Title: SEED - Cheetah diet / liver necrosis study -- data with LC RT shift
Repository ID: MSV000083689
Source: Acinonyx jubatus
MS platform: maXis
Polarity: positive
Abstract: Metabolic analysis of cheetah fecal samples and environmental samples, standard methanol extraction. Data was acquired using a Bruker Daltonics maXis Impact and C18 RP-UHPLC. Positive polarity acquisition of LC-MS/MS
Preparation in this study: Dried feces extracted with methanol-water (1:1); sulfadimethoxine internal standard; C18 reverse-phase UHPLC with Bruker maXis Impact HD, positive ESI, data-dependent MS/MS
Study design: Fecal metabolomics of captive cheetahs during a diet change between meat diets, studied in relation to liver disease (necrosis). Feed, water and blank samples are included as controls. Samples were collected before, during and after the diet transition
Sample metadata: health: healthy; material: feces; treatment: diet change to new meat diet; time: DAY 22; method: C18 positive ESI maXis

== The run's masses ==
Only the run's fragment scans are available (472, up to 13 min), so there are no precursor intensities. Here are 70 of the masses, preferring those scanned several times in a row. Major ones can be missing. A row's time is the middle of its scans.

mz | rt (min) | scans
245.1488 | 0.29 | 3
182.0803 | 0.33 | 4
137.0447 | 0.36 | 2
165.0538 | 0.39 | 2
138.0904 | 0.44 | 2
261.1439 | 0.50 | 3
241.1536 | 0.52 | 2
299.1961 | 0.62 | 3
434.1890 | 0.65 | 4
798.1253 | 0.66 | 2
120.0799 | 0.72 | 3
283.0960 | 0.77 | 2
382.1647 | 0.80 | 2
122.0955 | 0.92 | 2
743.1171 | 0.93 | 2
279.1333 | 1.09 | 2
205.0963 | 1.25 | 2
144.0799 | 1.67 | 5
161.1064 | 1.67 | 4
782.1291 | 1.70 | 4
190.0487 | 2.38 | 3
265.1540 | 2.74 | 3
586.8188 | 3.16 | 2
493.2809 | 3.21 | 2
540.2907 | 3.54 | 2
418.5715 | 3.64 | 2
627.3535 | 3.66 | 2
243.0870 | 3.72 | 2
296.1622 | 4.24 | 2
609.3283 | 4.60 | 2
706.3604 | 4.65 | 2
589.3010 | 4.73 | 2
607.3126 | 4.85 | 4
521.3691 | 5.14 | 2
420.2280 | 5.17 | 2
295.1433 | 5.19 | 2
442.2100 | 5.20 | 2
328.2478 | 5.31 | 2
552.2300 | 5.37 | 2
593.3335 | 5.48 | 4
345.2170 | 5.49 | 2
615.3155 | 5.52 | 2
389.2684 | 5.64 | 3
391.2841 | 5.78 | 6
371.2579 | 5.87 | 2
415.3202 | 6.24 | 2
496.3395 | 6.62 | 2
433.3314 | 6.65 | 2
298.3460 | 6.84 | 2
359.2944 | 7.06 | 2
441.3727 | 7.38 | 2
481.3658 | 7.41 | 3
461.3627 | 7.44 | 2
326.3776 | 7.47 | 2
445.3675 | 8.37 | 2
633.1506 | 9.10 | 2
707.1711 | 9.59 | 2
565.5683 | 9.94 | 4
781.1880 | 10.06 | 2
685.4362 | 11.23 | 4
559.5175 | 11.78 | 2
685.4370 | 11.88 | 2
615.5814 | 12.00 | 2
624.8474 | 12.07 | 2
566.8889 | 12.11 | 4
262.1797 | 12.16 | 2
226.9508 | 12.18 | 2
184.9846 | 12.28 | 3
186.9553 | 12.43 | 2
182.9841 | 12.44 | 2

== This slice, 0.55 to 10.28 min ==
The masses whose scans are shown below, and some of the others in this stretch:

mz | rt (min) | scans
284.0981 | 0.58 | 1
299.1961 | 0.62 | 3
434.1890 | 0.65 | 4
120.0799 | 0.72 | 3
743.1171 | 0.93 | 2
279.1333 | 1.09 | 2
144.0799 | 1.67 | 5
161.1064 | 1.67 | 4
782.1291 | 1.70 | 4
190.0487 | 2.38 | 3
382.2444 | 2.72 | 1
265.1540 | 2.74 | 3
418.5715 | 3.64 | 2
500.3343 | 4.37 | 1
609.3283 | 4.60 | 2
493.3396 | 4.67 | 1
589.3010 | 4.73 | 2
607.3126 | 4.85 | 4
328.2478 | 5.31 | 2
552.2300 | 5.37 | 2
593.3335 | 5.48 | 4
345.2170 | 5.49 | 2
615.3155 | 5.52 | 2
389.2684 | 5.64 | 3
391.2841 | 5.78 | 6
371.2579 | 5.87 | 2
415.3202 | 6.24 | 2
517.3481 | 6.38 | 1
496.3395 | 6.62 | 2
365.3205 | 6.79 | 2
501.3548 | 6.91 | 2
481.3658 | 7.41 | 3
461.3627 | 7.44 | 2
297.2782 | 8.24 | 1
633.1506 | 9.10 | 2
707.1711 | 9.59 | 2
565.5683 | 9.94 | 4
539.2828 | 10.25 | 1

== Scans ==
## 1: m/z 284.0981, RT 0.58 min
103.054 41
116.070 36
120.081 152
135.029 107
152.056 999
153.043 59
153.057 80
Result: C10H14N5O5+; most likely C10H13N5O5 as [M+H]+. No structure assigned. Confidence 0.93. Class: Purine nucleosides. A better scan would help confirm this.
Chance of each structure for C10H13N5O5 [M+H]+:
- Guanosine, Nc1nc2c(ncn2C2OC(CO)C(O)C2O)c(=O)[nH]1: 0.39
- something else: 0.61
Peak formulas, by exact mass:
- 120.081 C8H10N+
- 152.056 C5H6N5O+

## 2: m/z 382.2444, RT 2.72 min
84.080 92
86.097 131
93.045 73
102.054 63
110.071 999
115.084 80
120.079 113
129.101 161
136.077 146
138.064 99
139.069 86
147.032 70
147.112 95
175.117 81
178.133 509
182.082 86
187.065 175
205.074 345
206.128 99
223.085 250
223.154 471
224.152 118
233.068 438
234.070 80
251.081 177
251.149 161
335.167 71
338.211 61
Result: C18H32N5O4+; most likely C18H31N5O4 as [M+H]+. No structure assigned. Confidence 0.99. Class: Polypeptides.
Chance of each structure for C18H31N5O4 [M+H]+:
- CCC(C)C(NC(=O)C(NC(=O)C(N)Cc1cnc[nH]1)C(C)CC)C(=O)O: 0.10
- CCC(C)C(NC(=O)C(N)Cc1cnc[nH]1)C(=O)NC(CC(C)C)C(=O)O: 0.05
- CC(C)CC(NC(=O)C(CC(C)C)NC(=O)C(N)Cc1cnc[nH]1)C(=O)O: 0.04
- something else: 0.81
Peak formulas, by exact mass:
- 84.080 C5H10N+
- 93.045 C5H5N2+
- 102.054 C4H8NO2+
- 110.071 C5H8N3+
- 129.101 C6H13N2O+
- 138.064 C6H8N3O+
- 147.112 C6H15N2O2+
- 175.117 C6H15N4O2+
- 178.133 C10H16N3+
- 205.074 C14H9N2+
- 206.128 C11H16N3O+
- 223.154 C11H19N4O+
- 251.149 C12H19N4O2+

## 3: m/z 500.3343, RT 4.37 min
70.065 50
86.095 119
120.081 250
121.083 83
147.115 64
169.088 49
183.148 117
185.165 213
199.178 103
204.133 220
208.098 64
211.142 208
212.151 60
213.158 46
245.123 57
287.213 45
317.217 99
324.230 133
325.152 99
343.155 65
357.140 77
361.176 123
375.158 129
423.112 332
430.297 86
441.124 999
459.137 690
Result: Fragments with one fitting formula: 120.081 C8H10N+, 86.095 C5H12N+. Commonly read as 120.081 (phenylalanine immonium), though other structures fit. No formula scored well. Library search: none.

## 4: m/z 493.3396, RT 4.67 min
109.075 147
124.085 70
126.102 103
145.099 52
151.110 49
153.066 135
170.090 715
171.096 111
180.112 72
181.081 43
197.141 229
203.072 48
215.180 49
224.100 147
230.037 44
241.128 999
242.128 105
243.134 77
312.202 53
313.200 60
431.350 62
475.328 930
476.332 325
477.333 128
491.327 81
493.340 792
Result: Neutral losses: H2O to 475.328. Fragments with one fitting formula: 109.075 C6H9N2+. Tentative formulas, best first: C26H45N4O5+ 0.17; C29H46N2NaO3+ 0.13. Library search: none.

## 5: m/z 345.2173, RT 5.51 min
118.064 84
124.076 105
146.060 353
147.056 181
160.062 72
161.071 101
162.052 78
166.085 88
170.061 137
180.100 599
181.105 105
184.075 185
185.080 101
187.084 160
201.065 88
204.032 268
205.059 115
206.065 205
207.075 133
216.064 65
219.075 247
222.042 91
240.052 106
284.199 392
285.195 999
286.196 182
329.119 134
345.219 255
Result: C20H29N2O3+; most likely C20H28N2O3 as [M+H]+. No structure assigned. A better scan would help confirm this. Confidence 0.80.
Peak formulas, by exact mass:
- 118.064 C8H8N+
- 124.076 C7H10NO+
- 146.060 C9H8NO+
- 161.071 C9H9N2O+
- 166.085 C9H12NO2+
- 180.100 C10H14NO2+
- 184.075 C12H10NO+
- 201.065 C11H9N2O2+
- 205.059 C10H9N2O3+
- 207.075 C10H11N2O3+
- 216.064 C12H10NO3+
- 219.075 C11H11N2O3+
- 284.199 C19H26NO+ (loss of CH3NO2)
- 285.195 C18H25N2O+ (loss of C2H4O2)
- 345.219 precursor

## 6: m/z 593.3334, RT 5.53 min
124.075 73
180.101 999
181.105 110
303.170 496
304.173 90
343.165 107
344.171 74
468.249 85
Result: [M+H]+ of C33H44N4O6; best candidate, uncertain: Urobilinogen, CCC1=C(C)C(Cc2[nH]c(Cc3[nH]c(CC4NC(=O)C(C)=C4CC)c(C)c3CCC(=O)O)c(CCC(=O)O)c2C)NC1=O. Confidence 0.65. Class: Tetrapyrroles and derivatives.
Chance of each structure for C33H44N4O6 [M+H]+:
- Urobilinogen, CCC1=C(C)C(Cc2[nH]c(Cc3[nH]c(CC4NC(=O)C(C)=C4CC)c(C)c3CCC(=O)O)c(CCC(=O)O)c2C)NC1=O: 0.65
- CCC1=C(C)C(Cc2[nH]c(Cc3[nH]c(CC4NC(=O)C(CC)=C4C)c(C)c3CCC(=O)O)c(CCC(=O)O)c2C)NC1=O: 0.06
- something else: 0.29
Peak formulas, by exact mass:
- 124.075 C7H10NO+
- 180.101 C10H14NO2+
- 303.170 C17H23N2O3+

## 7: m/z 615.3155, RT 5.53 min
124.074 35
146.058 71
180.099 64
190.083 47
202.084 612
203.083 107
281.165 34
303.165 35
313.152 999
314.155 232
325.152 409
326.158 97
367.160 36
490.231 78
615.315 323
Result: Elutes with scan 6, and together they fit one molecule, C33H44N4O6, as [M+H]+ there and [M+Na]+ here. [M+Na]+ of C33H44N4O6, probably Urobilinogen, CCC1=C(C)C(Cc2[nH]c(Cc3[nH]c(CC4NC(=O)C(C)=C4CC)c(C)c3CCC(=O)O)c(CCC(=O)O)c2C)NC1=O. Confidence 0.71. Class: Tetrapyrroles and derivatives.
Chance of each structure for C33H44N4O6 [M+Na]+:
- Urobilinogen, CCC1=C(C)C(Cc2[nH]c(Cc3[nH]c(CC4NC(=O)C(C)=C4CC)c(C)c3CCC(=O)O)c(CCC(=O)O)c2C)NC1=O: 0.71
- CCC1=C(C)C(Cc2[nH]c(Cc3[nH]c(CC4NC(=O)C(CC)=C4C)c(C)c3CCC(=O)O)c(CCC(=O)O)c2C)NC1=O: 0.08
- something else: 0.21
Peak formulas, by exact mass:
- 180.099 C8H15NNaO2+
- 190.083 C9H13NNaO2+
- 202.084 C10H13NNaO2+
- 615.315 precursor

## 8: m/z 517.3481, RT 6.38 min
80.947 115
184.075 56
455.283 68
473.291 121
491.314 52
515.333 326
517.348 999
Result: Tentative composition C29H50NaO6+.

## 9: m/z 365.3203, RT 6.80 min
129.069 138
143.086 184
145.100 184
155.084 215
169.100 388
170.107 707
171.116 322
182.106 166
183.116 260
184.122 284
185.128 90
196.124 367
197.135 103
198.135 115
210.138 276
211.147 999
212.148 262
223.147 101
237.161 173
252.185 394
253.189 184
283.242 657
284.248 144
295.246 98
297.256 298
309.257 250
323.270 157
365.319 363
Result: Tentative composition C27H41+. Confidence 0.75.
Chance of each structure:
- Cc1cc2c(c3c1C(C(C)CCCC(C)C)CC3)CCC1CC(O)CCC21C as [M+H-H2O]+: 0.09
- Cc1c2c(cc3c1CCC1(C)C3CCC1C(C)CCCC(C)C)C=CCC2 as [M+H]+: 0.05
- something else: 0.86
Peak formulas, by exact mass:
- 129.069 C10H9+
- 143.086 C11H11+
- 145.100 C11H13+
- 155.084 C12H11+
- 169.100 C13H13+
- 170.107 C13H14+•
- 171.116 C13H15+
- 183.116 C14H15+
- 184.122 C14H16+•
- 196.124 C15H16+•
- 210.138 C16H18+•
- 211.147 C16H19+
- 223.147 C17H19+
- 237.161 C18H21+
- 252.185 C19H24+•
- 283.242 C21H31+ (loss of C6H10)
- 297.256 C22H33+ (loss of C5H8)
- 309.257 C23H33+ (loss of C4H8)
- 323.270 C24H35+ (loss of C3H6)
- 365.319 precursor

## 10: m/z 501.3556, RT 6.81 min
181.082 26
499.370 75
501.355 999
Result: Composition C29H50NaO5+; not identified further. Another ion of the same compound would help confirm this.

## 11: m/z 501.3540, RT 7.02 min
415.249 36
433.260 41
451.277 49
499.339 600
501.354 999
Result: Tentative composition C29H50NaO5+. A better scan would help confirm this.

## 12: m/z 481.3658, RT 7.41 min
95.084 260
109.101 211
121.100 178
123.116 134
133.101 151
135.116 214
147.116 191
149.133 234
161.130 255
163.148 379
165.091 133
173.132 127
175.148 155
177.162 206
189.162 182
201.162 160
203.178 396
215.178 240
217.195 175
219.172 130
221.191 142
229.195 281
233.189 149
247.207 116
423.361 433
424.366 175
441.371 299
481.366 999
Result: C30H50NaO3+; most likely C30H50O3 as [M+Na]+. No structure assigned. Confidence 0.87.
Peak formulas, by exact mass:
- 95.084 C7H11+
- 109.101 C8H13+
- 121.100 C9H13+
- 123.116 C9H15+
- 133.101 C10H13+
- 135.116 C10H15+
- 147.116 C11H15+
- 163.148 C12H19+
- 165.091 C10H13O2+
- 173.132 C13H17+
- 175.148 C13H19+
- 177.162 C13H21+
- 189.162 C14H21+
- 201.162 C15H21+
- 203.178 C15H23+
- 215.178 C16H23+
- 217.195 C16H25+
- 229.195 C17H25+
- 233.189 C16H25O+
- 423.361 C30H47O+
- 441.371 C30H49O2+ (loss of HNaO)
- 481.366 precursor

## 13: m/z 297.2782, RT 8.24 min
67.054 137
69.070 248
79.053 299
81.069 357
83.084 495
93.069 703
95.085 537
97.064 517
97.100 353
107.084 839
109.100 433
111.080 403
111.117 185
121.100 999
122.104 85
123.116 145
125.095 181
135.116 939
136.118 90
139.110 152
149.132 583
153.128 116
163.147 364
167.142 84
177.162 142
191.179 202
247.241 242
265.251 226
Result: C19H37O2+; most likely C19H36O2 as [M+H]+. No structure assigned. Confidence 0.83. Class: Fatty Acyls.
Peak formulas, by exact mass:
- 67.054 C5H7+
- 69.070 C5H9+
- 79.053 C6H7+
- 81.069 C6H9+
- 83.084 C6H11+
- 93.069 C7H9+
- 95.085 C7H11+
- 97.064 C6H9O+
- 97.100 C7H13+
- 107.084 C8H11+
- 109.100 C8H13+
- 111.080 C7H11O+
- 111.117 C8H15+
- 121.100 C9H13+
- 123.116 C9H15+
- 125.095 C8H13O+
- 135.116 C10H15+
- 139.110 C9H15O+
- 149.132 C11H17+
- 163.147 C12H19+
- 167.142 C11H19O+
- 247.241 C18H31+
- 265.251 C18H33O+ (loss of CH4O)

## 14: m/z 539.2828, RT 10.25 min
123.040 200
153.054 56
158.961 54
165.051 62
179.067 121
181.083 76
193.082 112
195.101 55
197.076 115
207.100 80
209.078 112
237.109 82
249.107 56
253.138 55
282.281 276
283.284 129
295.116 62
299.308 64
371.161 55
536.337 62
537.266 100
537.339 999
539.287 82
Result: Tentative composition C26H44NaO10+. The call may need more than this one scan. Much of the strong signal is not assigned to this ion.

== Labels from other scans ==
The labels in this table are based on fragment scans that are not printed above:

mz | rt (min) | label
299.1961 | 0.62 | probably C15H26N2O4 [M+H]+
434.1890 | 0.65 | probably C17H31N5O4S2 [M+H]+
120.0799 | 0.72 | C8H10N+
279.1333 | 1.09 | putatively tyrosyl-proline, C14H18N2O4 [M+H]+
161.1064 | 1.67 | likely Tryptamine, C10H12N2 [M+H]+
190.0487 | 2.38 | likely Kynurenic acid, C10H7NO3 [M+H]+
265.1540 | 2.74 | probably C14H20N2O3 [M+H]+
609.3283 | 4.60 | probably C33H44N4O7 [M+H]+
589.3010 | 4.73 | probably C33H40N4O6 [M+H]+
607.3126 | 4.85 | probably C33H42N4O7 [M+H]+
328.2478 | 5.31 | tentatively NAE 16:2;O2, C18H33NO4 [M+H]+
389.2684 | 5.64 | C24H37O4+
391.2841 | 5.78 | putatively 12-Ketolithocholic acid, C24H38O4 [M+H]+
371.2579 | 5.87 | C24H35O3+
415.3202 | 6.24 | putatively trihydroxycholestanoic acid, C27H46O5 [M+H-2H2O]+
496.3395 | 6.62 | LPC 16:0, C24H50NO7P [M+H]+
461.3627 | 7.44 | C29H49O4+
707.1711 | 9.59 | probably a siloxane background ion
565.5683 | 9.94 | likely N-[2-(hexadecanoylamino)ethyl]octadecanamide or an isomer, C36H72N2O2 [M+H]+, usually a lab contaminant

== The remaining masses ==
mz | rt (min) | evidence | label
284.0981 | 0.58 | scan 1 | probably C10H13N5O5 [M+H]+
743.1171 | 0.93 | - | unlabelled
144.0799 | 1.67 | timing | probably [M+H-NH3]+ of the molecule that gives 161.1064 (likely Tryptamine)
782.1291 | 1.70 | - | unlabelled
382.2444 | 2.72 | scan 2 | probably C18H31N5O4 [M+H]+
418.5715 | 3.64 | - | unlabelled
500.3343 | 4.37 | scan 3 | unlabelled
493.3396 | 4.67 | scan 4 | unlabelled
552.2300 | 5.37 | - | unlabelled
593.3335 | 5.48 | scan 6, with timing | probably [M+H]+ of the molecule that gives 615.3155 (likely Urobilinogen)
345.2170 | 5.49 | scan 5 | probably C20H28N2O3 [M+H]+
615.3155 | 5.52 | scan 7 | likely Urobilinogen, C33H44N4O6 [M+Na]+
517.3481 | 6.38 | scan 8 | tentatively C29H50NaO6+
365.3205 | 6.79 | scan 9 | tentatively C27H41+
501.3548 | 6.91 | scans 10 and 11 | probably C29H50NaO5+
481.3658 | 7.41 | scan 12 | probably C30H50O3 [M+Na]+
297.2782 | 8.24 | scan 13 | probably C19H36O2 [M+H]+
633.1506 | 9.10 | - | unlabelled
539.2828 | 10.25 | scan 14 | tentatively C26H44NaO10+ (the spectrum may be mixed)

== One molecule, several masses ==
- At 1.67 min, 2 masses probably come from one molecule, likely Tryptamine (C10H12N2): 161.1064 [M+H]+ and 144.0799 [M+H-NH3]+.
- At 5.52 min, 2 masses probably come from one molecule, likely Urobilinogen (C33H44N4O6): 615.3155 [M+Na]+ and 593.3335 [M+H]+.